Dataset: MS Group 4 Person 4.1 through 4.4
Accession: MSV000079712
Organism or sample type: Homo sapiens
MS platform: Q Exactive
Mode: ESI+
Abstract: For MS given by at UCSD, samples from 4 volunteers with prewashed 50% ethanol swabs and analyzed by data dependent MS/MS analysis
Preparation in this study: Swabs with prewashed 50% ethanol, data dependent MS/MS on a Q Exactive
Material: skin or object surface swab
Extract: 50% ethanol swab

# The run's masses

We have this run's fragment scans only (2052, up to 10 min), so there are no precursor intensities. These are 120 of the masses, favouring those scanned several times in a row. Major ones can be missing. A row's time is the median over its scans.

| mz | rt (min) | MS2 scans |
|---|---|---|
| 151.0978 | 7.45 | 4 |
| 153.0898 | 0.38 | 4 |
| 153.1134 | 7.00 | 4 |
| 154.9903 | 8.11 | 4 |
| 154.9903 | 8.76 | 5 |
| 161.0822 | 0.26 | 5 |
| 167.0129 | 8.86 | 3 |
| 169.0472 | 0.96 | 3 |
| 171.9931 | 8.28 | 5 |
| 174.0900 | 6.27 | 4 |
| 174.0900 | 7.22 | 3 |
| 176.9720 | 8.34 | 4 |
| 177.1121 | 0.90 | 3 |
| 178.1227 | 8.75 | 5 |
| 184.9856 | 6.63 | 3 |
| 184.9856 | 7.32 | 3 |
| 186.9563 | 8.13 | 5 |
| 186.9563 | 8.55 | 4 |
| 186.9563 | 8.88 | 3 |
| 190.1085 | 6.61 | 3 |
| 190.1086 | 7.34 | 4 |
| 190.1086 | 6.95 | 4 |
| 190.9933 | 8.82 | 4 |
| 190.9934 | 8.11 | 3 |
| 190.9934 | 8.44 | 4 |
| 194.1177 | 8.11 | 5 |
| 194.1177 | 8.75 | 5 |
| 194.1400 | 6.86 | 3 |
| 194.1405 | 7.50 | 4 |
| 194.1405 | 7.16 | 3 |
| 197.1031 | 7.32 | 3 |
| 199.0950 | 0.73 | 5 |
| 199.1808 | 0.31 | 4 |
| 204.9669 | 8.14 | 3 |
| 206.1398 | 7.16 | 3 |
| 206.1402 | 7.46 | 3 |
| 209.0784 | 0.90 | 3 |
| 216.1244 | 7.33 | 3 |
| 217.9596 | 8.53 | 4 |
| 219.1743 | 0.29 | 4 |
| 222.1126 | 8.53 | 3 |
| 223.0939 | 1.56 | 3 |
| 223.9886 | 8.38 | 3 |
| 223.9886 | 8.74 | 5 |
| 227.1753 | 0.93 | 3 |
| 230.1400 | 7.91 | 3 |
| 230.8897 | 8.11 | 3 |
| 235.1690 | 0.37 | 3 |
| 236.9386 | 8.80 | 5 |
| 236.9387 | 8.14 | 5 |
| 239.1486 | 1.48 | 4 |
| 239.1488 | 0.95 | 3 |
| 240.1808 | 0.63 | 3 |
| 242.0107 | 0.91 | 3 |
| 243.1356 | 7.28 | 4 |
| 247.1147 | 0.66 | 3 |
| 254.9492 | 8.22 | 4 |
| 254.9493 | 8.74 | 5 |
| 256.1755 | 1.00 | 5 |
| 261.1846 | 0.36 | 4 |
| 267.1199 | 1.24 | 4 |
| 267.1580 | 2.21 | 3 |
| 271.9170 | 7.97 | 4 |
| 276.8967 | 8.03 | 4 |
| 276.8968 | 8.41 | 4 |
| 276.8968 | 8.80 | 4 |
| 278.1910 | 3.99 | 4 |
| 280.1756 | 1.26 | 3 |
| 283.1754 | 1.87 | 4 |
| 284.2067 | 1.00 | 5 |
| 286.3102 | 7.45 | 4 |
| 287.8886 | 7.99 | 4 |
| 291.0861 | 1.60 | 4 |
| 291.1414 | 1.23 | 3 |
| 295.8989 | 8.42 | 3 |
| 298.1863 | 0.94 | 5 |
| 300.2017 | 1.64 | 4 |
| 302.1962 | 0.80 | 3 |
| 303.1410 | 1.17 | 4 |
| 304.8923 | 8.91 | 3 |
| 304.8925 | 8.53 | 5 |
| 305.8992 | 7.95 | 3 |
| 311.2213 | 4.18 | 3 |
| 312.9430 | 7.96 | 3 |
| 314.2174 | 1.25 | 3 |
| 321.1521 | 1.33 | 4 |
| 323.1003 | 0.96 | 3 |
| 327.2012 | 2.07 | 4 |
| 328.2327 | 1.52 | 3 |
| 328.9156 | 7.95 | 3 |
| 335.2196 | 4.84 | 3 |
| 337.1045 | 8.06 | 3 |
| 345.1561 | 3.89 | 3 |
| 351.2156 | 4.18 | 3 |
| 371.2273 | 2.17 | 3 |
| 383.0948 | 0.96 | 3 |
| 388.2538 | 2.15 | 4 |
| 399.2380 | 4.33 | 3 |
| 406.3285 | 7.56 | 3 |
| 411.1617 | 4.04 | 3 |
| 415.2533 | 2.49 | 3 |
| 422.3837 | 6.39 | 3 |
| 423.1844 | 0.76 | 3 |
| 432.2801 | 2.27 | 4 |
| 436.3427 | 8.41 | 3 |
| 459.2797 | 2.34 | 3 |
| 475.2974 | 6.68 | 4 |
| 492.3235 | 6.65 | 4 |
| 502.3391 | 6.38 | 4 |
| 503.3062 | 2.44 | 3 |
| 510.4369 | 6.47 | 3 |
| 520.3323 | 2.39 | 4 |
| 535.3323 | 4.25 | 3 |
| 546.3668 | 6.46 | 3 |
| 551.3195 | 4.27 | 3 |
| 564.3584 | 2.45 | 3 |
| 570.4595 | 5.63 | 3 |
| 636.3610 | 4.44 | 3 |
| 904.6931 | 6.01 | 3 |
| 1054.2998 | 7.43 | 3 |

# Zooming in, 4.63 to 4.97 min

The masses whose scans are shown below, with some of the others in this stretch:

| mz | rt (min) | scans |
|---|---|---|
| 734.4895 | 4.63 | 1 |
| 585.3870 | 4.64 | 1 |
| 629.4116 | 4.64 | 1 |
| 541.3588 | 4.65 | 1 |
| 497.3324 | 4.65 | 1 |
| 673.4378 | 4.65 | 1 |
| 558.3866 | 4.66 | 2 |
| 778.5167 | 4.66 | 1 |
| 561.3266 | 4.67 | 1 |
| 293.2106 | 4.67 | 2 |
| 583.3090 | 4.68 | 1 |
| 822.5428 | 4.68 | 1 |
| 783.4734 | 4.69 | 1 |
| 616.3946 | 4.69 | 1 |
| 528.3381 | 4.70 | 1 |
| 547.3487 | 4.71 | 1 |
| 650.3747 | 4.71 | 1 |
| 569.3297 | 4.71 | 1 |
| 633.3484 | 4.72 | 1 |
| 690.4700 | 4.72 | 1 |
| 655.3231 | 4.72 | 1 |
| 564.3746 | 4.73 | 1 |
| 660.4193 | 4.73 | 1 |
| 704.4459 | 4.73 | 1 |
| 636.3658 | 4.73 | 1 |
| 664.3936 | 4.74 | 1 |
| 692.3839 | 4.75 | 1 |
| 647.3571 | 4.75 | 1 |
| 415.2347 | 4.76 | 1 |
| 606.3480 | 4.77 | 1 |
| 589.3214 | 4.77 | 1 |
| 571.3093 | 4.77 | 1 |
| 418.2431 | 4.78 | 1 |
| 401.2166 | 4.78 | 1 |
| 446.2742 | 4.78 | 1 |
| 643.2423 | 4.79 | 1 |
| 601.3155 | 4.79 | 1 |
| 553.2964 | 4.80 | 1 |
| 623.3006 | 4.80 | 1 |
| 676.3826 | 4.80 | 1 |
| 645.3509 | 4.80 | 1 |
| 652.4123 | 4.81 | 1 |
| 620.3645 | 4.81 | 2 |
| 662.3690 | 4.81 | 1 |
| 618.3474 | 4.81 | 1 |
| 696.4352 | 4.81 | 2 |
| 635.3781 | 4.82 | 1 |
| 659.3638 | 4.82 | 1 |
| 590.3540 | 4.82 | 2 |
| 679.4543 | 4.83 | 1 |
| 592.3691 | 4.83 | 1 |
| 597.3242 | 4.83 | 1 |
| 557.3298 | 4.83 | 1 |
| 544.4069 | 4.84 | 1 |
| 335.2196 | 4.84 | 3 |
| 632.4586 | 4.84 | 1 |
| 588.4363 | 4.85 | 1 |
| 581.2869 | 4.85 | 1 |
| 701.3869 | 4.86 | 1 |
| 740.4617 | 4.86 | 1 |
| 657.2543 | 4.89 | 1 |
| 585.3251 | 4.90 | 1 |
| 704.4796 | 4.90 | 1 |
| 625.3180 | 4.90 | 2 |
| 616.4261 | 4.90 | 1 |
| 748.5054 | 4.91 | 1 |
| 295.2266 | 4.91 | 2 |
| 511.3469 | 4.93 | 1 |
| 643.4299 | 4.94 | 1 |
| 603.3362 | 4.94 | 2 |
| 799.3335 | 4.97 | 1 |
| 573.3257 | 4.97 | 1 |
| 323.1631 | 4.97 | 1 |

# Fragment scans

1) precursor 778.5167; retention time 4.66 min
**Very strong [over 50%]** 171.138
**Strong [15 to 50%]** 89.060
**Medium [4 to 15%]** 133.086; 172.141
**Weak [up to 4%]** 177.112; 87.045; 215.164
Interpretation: [M+NH4]+ of C36H72O16, probably CCCCCCCC(=O)OCCOCCOCCOCCOCCOCCOCCOCCOCCOCCOCCOCCOCCOCCO. Confidence 0.72. Class: Fatty Acyls.
Structure candidates for C36H72O16 [M+NH4]+, most likely first:
  CCCCCCCC(=O)OCCOCCOCCOCCOCCOCCOCCOCCOCCOCCOCCOCCOCCOCCO, p=72%
  CCCCC(CC)C(=O)OCCOCCOCCOCCOCCOCCOCCOCCOCCOCCOCCOCCOCCOCCO, p=4%
  none of these, p=24%
Assigned peaks:
  171.138 C10H19O2+
  89.060 C4H9O2+

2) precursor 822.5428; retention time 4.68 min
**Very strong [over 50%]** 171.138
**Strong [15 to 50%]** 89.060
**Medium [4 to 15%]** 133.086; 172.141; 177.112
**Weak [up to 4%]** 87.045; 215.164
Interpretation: [M+NH4]+ of C38H76O17, probably CCCCCCCC(=O)OCCOCCOCCOCCOCCOCCOCCOCCOCCOCCOCCOCCOCCOCCOCCO. Confidence 0.73. Class: Fatty Acyls.
Structure candidates for C38H76O17 [M+NH4]+, most likely first:
  CCCCCCCC(=O)OCCOCCOCCOCCOCCOCCOCCOCCOCCOCCOCCOCCOCCOCCOCCO, p=73%
  CCCCC(CC)C(=O)OCCOCCOCCOCCOCCOCCOCCOCCOCCOCCOCCOCCOCCOCCOCCO, p=4%
  none of these, p=23%
Assigned peaks:
  171.138 C10H19O2+
  89.060 C4H9O2+

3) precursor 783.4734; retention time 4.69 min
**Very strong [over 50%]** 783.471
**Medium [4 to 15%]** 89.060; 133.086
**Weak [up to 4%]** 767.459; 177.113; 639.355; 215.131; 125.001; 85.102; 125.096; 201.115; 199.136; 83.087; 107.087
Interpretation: Comes out with scan 1, and the two masses fit one molecule, C36H72O16, as [M+NH4]+ there and [M+Na]+ here. [M+Na]+ of C36H72O16; best candidate, uncertain: CCCCCCCC(=O)OCCOCCOCCOCCOCCOCCOCCOCCOCCOCCOCCOCCOCCOCCO. Confidence 0.67. Class: Fatty Acyls. This ion alone may not settle the call.
Assigned peaks:
  783.471 C36H72NaO16+ precursor
  639.355 C28H56NaO14+
  125.096 C8H13O+
  89.060 C4H9O2+
  85.102 C6H13+

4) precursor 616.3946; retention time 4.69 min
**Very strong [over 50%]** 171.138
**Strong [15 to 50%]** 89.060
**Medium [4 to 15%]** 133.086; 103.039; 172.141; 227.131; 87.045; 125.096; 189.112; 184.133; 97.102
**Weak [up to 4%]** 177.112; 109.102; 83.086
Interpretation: [M+NH4]+ of C28H54O13, probably CCCCCCCC(=O)OCCOCCOCCOCCOCCOCCOCCOCCOCCOCC(=O)O. Confidence 0.71. Class: Carboxylic acids and derivatives.
Structure candidates for C28H54O13 [M+NH4]+, most likely first:
  CCCCCCCC(=O)OCCOCCOCCOCCOCCOCCOCCOCCOCCOCC(=O)O, p=71%
  CCCCC(CC)C(=O)OCCOCCOCCOCCOCCOCCOCCOCCOCCOCC(=O)O, p=4%
  none of these, p=25%
Assigned peaks:
  189.112 C9H17O4+
  184.133 C10H18NO2+
  171.138 C10H19O2+
  125.096 C8H13O+
  103.039 C4H7O3+
  97.102 C7H13+
  89.060 C4H9O2+
  87.045 C4H7O2+

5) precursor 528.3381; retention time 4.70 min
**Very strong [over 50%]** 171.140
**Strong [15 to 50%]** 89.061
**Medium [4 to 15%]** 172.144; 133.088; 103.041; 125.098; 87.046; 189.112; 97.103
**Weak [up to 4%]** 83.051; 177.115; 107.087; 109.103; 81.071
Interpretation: Ion formula probably C24H50NO11+. This scan alone may not settle the call. Some main peaks are unassigned, so the spectrum may be mixed.

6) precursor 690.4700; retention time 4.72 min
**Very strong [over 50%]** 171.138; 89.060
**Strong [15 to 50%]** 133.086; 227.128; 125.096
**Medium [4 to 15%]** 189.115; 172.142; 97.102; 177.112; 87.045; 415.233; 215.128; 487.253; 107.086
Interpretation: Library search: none. Candidate ion formulas, none certain: C36H69NO9P+ 0.44. Low-mass fragments fit 107.086 C8H11+, 97.102 C7H13+, 89.060 C4H9O2+, 87.045 C4H7O2+. Often a marker: 89.060 (polyethylene glycol unit); isomers are possible.

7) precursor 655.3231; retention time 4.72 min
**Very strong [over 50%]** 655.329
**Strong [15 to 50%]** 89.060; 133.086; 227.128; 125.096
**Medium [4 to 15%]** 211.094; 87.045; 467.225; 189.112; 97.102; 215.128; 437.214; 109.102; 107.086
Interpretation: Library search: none. Formula: undetermined. Low-mass fragments fit 109.102 C8H13+, 107.086 C8H11+, 97.102 C7H13+, 89.060 C4H9O2+, 87.045 C4H7O2+. Often a marker: 89.060 (polyethylene glycol unit); isomers are possible.

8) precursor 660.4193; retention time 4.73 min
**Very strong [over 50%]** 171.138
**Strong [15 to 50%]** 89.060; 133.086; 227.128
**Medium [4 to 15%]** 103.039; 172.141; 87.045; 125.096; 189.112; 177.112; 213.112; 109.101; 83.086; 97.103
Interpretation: [M+NH4]+ of C30H58O14; best candidate, uncertain: CCCCCCCC(=O)OCCOCCOCCOCCOCCOCCOCCOCCOCCOCCOCC(=O)O. Confidence 0.56. Class: Carboxylic acids and derivatives. This scan alone may not settle the call.
Structure candidates for C30H58O14 [M+NH4]+, most likely first:
  CCCCCCCC(=O)OCCOCCOCCOCCOCCOCCOCCOCCOCCOCCOCC(=O)O, p=56%
  none of these, p=44%
Assigned peaks:
  227.128 C12H19O4+
  213.112 C11H17O4+
  189.112 C9H17O4+
  171.138 C10H19O2+
  125.096 C8H13O+
  109.101 C8H13+
  103.039 C4H7O3+
  89.060 C4H9O2+
  87.045 C4H7O2+
  83.086 C6H11+

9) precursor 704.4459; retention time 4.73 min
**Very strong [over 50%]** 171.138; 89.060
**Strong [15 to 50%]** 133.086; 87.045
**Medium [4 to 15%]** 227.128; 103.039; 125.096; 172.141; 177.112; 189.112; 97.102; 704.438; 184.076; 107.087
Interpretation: Ion formula probably C32H66NO15+. This scan alone may not settle the call. Confidence 0.55.
Structure candidates for C32H62O15 [M+NH4]+, most likely first:
  CCCCCCCC(=O)OCCOCCOCCOCCOCCOCCOCCOCCOCCOCCOCCOCC(=O)O, p=24%
  none of these, p=76%
Assigned peaks:
  704.438 C32H66NO15+ precursor
  227.128 C12H19O4+
  189.112 C9H17O4+
  184.076 C12H10NO+
  171.138 C10H19O2+
  125.096 C8H13O+
  103.039 C4H7O3+
  97.102 C7H13+
  89.060 C4H9O2+
  87.045 C4H7O2+

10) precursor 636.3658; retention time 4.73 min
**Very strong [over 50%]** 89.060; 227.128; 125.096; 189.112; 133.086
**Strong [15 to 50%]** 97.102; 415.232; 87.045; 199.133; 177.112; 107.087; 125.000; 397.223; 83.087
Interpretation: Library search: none. Formula: undetermined. Low-mass fragments fit 97.102 C7H13+, 89.060 C4H9O2+, 87.045 C4H7O2+. Often a marker: 89.060 (polyethylene glycol unit); isomers are possible.

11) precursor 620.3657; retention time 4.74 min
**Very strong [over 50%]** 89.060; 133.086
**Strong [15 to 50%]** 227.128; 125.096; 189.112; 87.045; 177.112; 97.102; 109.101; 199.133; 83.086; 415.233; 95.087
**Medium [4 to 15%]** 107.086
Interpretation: Ion formula probably C30H54NO12+.
Assigned peaks:
  415.233 C21H35O8+
  227.128 C12H19O4+
  199.133 C11H19O3+
  189.112 C9H17O4+
  125.096 C8H13O+
  109.101 C8H13+
  107.086 C8H11+
  97.102 C7H13+
  89.060 C4H9O2+
  87.045 C4H7O2+
  83.086 C6H11+

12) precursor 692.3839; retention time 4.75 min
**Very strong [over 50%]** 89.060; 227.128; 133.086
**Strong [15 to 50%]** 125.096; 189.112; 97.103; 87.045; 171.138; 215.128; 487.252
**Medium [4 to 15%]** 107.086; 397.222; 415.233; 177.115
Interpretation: Likely formula C33H54O14 ([M+NH4]+, ion C33H58NO14+). This scan alone may not settle the call. Confidence 0.77.
Assigned peaks:
  487.252 C24H39O10+
  415.233 C21H35O8+
  397.222 C21H33O7+
  227.128 C12H19O4+
  215.128 C11H19O4+
  189.112 C9H17O4+
  171.138 C10H19O2+
  125.096 C8H13O+
  107.086 C8H11+
  89.060 C4H9O2+
  87.045 C4H7O2+

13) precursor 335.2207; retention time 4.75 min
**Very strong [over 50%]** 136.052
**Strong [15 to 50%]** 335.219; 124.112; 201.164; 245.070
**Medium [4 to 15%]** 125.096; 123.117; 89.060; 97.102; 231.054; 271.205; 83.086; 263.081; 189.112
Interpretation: Ion formula probably C18H32NaO4+. This scan alone may not settle the call. Confidence 0.66.
Assigned peaks:
  335.219 C18H32NaO4+ precursor
  271.205 C17H28NaO+
  201.164 C15H21+
  189.112 C9H17O4+
  136.052 C8H8O2+•
  125.096 C8H13O+
  123.117 C9H15+
  97.102 C7H13+
  83.086 C6H11+

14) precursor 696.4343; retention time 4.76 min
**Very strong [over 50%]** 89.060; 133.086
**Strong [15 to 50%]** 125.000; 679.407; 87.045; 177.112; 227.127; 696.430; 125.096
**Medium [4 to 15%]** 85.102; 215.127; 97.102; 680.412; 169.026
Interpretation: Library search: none. Formula: undetermined. Losses from the precursor: NH3 to 679.407. Low-mass fragments fit 97.102 C7H13+, 89.060 C4H9O2+, 87.045 C4H7O2+, 85.102 C6H13+. Often a marker: 89.060 (polyethylene glycol unit); isomers are possible.

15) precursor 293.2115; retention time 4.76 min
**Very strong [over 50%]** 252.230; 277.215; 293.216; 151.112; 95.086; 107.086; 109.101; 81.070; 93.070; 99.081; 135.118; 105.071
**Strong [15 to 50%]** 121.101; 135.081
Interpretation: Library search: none. Formula: undetermined. Low-mass fragments fit 121.101 C9H13+, 109.101 C8H13+, 107.086 C8H11+, 99.081 C6H11O+, 95.086 C7H11+, 93.070 C7H9+, 81.070 C6H9+.

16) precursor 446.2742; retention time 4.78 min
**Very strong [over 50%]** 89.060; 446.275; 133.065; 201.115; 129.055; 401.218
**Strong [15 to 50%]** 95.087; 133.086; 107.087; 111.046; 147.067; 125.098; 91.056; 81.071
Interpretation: Ion formula probably C22H40NO8+. This scan alone may not settle the call. Confidence 0.90.
Assigned peaks:
  446.275 C22H40NO8+ precursor
  401.218 C20H33O8+
  201.115 C13H15NO+•
  133.065 C9H9O+
  129.055 C6H9O3+
  89.060 C4H9O2+

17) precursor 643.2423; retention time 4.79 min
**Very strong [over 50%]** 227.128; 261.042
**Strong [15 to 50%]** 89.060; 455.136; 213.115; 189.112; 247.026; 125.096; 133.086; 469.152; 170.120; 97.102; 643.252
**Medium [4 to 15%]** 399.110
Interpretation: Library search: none. Formula: undetermined. Low-mass fragments fit 97.102 C7H13+, 89.060 C4H9O2+. Often a marker: 89.060 (polyethylene glycol unit); isomers are possible.

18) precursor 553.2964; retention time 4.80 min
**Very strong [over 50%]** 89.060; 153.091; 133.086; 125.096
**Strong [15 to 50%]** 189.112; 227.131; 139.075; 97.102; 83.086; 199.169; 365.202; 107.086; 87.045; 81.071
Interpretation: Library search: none. Formula: undetermined. Low-mass fragments fit 107.086 C8H11+, 97.102 C7H13+, 89.060 C4H9O2+, 87.045 C4H7O2+, 83.086 C6H11+. Often a marker: 89.060 (polyethylene glycol unit); isomers are possible.

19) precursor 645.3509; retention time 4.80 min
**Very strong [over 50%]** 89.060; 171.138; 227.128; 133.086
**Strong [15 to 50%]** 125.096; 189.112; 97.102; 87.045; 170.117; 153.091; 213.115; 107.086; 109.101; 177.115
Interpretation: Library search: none. Formula: undetermined. Low-mass fragments fit 109.101 C8H13+, 107.086 C8H11+, 97.102 C7H13+, 89.060 C4H9O2+, 87.045 C4H7O2+. Often a marker: 89.060 (polyethylene glycol unit); isomers are possible.

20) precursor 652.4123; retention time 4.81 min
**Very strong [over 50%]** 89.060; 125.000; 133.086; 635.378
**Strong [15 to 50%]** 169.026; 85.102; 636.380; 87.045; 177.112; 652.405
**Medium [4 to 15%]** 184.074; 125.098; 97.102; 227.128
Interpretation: Ion formula probably C28H62NO15+. Confidence 0.75. Class: Organooxygen compounds.
Assigned peaks:
  652.405 C28H62NO15+ precursor
  227.128 C12H19O4+
  97.102 C7H13+
  89.060 C4H9O2+
  87.045 C4H7O2+
  85.102 C6H13+

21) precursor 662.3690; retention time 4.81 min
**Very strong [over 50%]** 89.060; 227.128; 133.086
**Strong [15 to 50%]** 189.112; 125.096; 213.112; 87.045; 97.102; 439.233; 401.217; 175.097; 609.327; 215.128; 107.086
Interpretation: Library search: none. Candidate ion formulas, none certain: C39H52NO8+ 0.11. Low-mass fragments fit 107.086 C8H11+, 97.102 C7H13+, 89.060 C4H9O2+, 87.045 C4H7O2+. Often a marker: 89.060 (polyethylene glycol unit); isomers are possible.

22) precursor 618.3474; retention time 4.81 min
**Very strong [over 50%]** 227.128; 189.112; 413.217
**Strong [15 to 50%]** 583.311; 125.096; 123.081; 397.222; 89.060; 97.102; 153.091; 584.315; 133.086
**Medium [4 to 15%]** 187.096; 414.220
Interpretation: Ion formula probably C30H52NO12+. This ion alone may not settle the call. Confidence 0.75.
Assigned peaks:
  583.311 C30H47O11+
  413.217 C21H33O8+
  397.222 C21H33O7+
  227.128 C12H19O4+
  189.112 C9H17O4+
  187.096 C9H15O4+
  153.091 C9H13O2+
  125.096 C8H13O+
  123.081 C8H11O+
  97.102 C7H13+
  89.060 C4H9O2+

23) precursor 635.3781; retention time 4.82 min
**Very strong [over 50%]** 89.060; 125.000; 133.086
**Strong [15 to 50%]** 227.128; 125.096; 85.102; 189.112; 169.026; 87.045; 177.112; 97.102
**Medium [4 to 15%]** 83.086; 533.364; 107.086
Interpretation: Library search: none. Formula: undetermined. Low-mass fragments fit 107.086 C8H11+, 97.102 C7H13+, 89.060 C4H9O2+, 87.045 C4H7O2+, 85.102 C6H13+, 83.086 C6H11+. Often a marker: 89.060 (polyethylene glycol unit); isomers are possible.

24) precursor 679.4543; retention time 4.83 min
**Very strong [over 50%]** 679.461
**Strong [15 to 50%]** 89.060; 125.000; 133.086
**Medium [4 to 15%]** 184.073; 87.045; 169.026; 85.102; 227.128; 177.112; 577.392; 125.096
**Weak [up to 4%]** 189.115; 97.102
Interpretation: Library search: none. Formula: undetermined. Low-mass fragments fit 97.102 C7H13+, 89.060 C4H9O2+, 87.045 C4H7O2+, 85.102 C6H13+. Often a marker: 89.060 (polyethylene glycol unit); isomers are possible.

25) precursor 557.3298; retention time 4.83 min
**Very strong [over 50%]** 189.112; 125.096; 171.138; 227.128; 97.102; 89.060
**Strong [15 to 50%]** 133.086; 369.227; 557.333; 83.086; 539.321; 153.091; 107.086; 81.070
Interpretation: Ion formula probably C29H49O10+. This ion alone may not settle the call. Confidence 0.63.
Assigned peaks:
  557.333 C29H49O10+ precursor
  539.321 C29H47O9+
  369.227 C20H33O6+
  227.128 C12H19O4+
  189.112 C9H17O4+
  171.138 C10H19O2+
  153.091 C9H13O2+
  125.096 C8H13O+
  107.086 C8H11+
  97.102 C7H13+
  89.060 C4H9O2+
  83.086 C6H11+
  81.070 C6H9+

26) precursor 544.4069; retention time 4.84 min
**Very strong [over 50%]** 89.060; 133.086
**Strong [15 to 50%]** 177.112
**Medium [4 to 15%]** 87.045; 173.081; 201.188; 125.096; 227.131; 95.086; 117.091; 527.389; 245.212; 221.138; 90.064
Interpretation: [M+NH4]+ of C26H54O10; best candidate, uncertain: CCCCCCCCOCCOCCOCCOCCOCCOCCOCCOCCOCCO. Confidence 0.58. Class: Organooxygen compounds. This scan alone may not settle the call.
Structure candidates for C26H54O10 [M+NH4]+, most likely first:
  CCCCCCCCOCCOCCOCCOCCOCCOCCOCCOCCOCCO, p=58%
  CCCCC(CC)COCCOCCOCCOCCOCCOCCOCCOCCOCCO, p=4%
  none of these, p=38%
Assigned peaks:
  245.212 C14H29O3+
  221.138 C10H21O5+
  173.081 C8H13O4+
  125.096 C8H13O+
  117.091 C6H13O2+
  95.086 C7H11+
  89.060 C4H9O2+
  87.045 C4H7O2+

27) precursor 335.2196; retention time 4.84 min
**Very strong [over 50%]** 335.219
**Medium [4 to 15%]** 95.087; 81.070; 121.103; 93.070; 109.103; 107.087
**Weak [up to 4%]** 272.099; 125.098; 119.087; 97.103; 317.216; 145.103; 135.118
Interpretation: Ion formula probably C18H32NaO4+. This scan alone may not settle the call.

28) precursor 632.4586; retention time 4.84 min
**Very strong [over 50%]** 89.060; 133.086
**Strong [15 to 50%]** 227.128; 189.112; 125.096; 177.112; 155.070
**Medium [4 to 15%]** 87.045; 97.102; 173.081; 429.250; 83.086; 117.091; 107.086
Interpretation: [M+NH4]+ of C30H62O12; a weak lead is CCCCCCCCOCCOCCOCCOCCOCCOCCOCCOCCOCCOCCOCCO or something close to it. Confidence 0.50. Class: Organooxygen compounds.
Structure candidates for C30H62O12 [M+NH4]+, most likely first:
  CCCCCCCCOCCOCCOCCOCCOCCOCCOCCOCCOCCOCCOCCO, p=37%
  none of these, p=63%
Assigned peaks:
  227.128 C12H19O4+
  189.112 C9H17O4+
  173.081 C8H13O4+
  155.070 C8H11O3+
  125.096 C8H13O+
  117.091 C6H13O2+
  107.086 C8H11+
  97.102 C7H13+
  89.060 C4H9O2+
  87.045 C4H7O2+
  83.086 C6H11+

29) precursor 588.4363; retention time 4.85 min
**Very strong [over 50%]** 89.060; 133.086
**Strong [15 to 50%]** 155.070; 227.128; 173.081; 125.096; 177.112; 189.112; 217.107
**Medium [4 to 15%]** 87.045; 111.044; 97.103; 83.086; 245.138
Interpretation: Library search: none. Formula: undetermined. Low-mass fragments fit 89.060 C4H9O2+, 87.045 C4H7O2+, 83.086 C6H11+. Often a marker: 89.060 (polyethylene glycol unit); isomers are possible.

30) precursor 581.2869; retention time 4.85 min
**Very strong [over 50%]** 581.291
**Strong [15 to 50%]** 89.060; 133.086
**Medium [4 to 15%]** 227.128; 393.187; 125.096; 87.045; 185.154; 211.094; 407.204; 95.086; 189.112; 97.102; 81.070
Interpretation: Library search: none. Formula: undetermined. Low-mass fragments fit 97.102 C7H13+, 95.086 C7H11+, 89.060 C4H9O2+, 87.045 C4H7O2+, 81.070 C6H9+. Often a marker: 89.060 (polyethylene glycol unit); isomers are possible.

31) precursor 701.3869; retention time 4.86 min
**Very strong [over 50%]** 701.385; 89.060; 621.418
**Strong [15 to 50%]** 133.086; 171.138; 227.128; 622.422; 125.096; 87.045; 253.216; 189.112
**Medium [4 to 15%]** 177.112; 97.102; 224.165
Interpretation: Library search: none. Candidate ion formulas, none certain: C39H57O11+ 0.70. The first would be C39H56O11 as [M+H]+. Assuming C39H57O11+: assigned product ions: 253.216 C16H29O2+, 227.128 C12H19O4+, 189.112 C9H17O4+, 171.138 C10H19O2+, 125.096 C8H13O+, 97.102 C7H13+, 87.045 C4H7O2+.

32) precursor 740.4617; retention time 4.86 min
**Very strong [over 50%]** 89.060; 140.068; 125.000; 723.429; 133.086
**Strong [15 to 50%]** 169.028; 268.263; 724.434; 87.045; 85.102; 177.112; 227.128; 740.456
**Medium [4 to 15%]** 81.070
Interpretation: Ion formula probably C32H70NO17+. This spectrum alone may not be enough to confirm it. Confidence 0.50.
Assigned peaks:
  268.263 C17H34NO+
  227.128 C12H19O4+
  89.060 C4H9O2+
  87.045 C4H7O2+
  85.102 C6H13+
  81.070 C6H9+

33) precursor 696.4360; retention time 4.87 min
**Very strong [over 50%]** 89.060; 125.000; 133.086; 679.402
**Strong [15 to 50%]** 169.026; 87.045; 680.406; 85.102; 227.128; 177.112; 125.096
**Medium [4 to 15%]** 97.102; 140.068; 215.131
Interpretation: Ion formula probably C30H66NO16+. This spectrum alone may not be enough to confirm it. Confidence 0.62.
Assigned peaks:
  227.128 C12H19O4+
  215.131 C14H17NO+•
  125.096 C8H13O+
  97.102 C7H13+
  89.060 C4H9O2+
  87.045 C4H7O2+
  85.102 C6H13+

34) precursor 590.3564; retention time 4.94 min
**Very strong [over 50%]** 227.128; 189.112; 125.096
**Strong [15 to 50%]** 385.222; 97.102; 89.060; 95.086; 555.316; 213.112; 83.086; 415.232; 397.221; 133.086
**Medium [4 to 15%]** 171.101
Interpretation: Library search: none. Formula: undetermined. Low-mass fragments fit 97.102 C7H13+, 95.086 C7H11+, 89.060 C4H9O2+, 83.086 C6H11+. Often a marker: 89.060 (polyethylene glycol unit); isomers are possible.

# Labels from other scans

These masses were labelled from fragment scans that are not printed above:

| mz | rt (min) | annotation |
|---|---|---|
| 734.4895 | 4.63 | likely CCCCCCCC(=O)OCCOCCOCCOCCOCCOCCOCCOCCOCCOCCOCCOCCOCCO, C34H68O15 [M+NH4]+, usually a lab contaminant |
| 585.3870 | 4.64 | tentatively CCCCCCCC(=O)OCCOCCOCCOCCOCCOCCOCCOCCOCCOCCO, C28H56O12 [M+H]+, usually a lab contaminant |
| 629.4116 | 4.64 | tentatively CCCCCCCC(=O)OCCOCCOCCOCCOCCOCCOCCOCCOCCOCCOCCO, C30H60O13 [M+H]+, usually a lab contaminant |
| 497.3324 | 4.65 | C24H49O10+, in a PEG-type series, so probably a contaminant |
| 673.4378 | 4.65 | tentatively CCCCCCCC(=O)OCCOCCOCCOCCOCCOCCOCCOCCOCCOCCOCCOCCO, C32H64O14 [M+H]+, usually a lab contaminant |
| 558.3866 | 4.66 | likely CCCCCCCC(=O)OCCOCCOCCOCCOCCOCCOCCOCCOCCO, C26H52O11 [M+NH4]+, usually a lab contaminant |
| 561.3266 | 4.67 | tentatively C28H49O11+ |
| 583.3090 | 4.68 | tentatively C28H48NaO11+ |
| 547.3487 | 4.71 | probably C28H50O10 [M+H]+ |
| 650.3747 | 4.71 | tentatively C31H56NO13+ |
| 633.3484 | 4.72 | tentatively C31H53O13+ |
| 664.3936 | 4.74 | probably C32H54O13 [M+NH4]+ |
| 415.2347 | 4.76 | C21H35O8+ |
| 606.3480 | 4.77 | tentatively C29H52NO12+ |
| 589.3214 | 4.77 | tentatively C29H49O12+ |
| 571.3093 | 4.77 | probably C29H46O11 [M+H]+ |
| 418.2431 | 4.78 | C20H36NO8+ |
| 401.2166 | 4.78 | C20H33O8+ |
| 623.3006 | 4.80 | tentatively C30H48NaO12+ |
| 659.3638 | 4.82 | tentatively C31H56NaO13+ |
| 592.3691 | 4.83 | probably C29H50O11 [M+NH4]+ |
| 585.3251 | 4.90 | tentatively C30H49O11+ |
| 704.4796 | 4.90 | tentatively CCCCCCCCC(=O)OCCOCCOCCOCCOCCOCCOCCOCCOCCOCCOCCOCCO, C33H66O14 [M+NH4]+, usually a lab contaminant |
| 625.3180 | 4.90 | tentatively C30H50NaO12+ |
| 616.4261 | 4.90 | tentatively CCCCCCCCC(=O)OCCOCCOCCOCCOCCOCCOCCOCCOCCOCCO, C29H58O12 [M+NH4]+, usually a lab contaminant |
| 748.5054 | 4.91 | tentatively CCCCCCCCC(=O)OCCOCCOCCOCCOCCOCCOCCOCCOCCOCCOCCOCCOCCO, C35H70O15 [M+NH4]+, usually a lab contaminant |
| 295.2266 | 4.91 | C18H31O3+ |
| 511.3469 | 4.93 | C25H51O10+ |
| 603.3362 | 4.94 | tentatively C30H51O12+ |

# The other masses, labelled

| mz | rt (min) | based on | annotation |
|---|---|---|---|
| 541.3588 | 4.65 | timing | probably [M+H]+ of the molecule that gives 558.3866 (likely CCCCCCCC(=O)OCCOCCOCCOCCOCCOCCOCCOCCOCCO), usually a lab contaminant |
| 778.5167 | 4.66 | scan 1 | likely CCCCCCCC(=O)OCCOCCOCCOCCOCCOCCOCCOCCOCCOCCOCCOCCOCCOCCO, C36H72O16 [M+NH4]+, usually a lab contaminant |
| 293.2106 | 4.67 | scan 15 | unknown |
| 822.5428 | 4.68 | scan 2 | likely CCCCCCCC(=O)OCCOCCOCCOCCOCCOCCOCCOCCOCCOCCOCCOCCOCCOCCOCCO, C38H76O17 [M+NH4]+, usually a lab contaminant |
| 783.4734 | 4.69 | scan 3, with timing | probably [M+Na]+ of the molecule that gives 778.5167 (C36H72O16), usually a lab contaminant |
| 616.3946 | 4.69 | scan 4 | likely CCCCCCCC(=O)OCCOCCOCCOCCOCCOCCOCCOCCOCCOCC(=O)O, C28H54O13 [M+NH4]+, usually a lab contaminant |
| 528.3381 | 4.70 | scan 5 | tentatively C24H50NO11+ (the spectrum may be mixed) |
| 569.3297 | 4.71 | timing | probably [M+Na]+ of the molecule that gives 547.3487 (C28H50O10) |
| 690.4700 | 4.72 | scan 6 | unknown |
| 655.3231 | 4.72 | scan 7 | unknown |
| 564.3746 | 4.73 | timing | probably [M+NH4]+ of the molecule that gives 547.3487 (C28H50O10) |
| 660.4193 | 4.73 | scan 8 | tentatively CCCCCCCC(=O)OCCOCCOCCOCCOCCOCCOCCOCCOCCOCCOCC(=O)O, C30H58O14 [M+NH4]+, usually a lab contaminant |
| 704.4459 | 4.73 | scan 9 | tentatively C32H66NO15+ |
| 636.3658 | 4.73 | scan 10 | unknown |
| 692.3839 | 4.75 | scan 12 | probably C33H54O14 [M+NH4]+ |
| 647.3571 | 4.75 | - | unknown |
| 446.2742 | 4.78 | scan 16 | tentatively C22H40NO8+ |
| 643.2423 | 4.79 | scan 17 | unknown |
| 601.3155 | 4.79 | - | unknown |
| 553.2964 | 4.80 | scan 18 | unknown |
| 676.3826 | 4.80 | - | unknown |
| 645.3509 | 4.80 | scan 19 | unknown |
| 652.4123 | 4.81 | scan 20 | tentatively C28H62NO15+ |
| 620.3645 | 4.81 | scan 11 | tentatively C30H54NO12+ |
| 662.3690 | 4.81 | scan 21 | unknown |
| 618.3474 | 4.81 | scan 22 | tentatively C30H52NO12+ |
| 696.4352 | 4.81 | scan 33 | tentatively C30H66NO16+ |
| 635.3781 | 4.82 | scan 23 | unknown |
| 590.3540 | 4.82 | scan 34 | unknown |
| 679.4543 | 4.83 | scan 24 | unknown |
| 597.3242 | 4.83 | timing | probably [M+Na]+ of the molecule that gives 592.3691 (C29H50O11) |
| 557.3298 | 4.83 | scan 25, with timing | probably [M+H-H2O]+ of the molecule that gives 592.3691 (C29H50O11) |
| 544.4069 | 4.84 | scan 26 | tentatively CCCCCCCCOCCOCCOCCOCCOCCOCCOCCOCCOCCO, C26H54O10 [M+NH4]+, usually a lab contaminant |
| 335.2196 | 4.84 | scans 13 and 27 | tentatively C18H32NaO4+ |
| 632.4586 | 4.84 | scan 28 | tentatively CCCCCCCCOCCOCCOCCOCCOCCOCCOCCOCCOCCOCCOCCO or an isomer, C30H62O12 [M+NH4]+, usually a lab contaminant |
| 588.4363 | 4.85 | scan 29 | unknown |
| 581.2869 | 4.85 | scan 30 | unknown |
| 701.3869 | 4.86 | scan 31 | unknown |
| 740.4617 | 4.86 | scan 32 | tentatively C32H70NO17+ |
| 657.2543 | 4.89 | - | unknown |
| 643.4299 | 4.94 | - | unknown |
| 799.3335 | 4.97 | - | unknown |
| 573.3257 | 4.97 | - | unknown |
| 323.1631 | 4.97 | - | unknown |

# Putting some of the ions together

- At 4.66 min, 2 masses probably come from one molecule, likely CCCCCCCC(=O)OCCOCCOCCOCCOCCOCCOCCOCCOCCO (C26H52O11), usually a lab contaminant: 558.3866 [M+NH4]+ and 541.3588 [M+H]+.
- At 4.66 min, 2 masses probably come from one molecule, likely CCCCCCCC(=O)OCCOCCOCCOCCOCCOCCOCCOCCOCCOCCOCCOCCOCCOCCO (C36H72O16), usually a lab contaminant: 778.5167 [M+NH4]+ and 783.4734 [M+Na]+.
- At 4.71 min, 3 masses probably come from one molecule, C28H50O10: 547.3487 [M+H]+, 569.3297 [M+Na]+ and 564.3746 [M+NH4]+.
- At 4.83 min, 3 masses probably come from one molecule, C29H50O11: 592.3691 [M+NH4]+, 597.3242 [M+Na]+ and 557.3298 [M+H-H2O]+.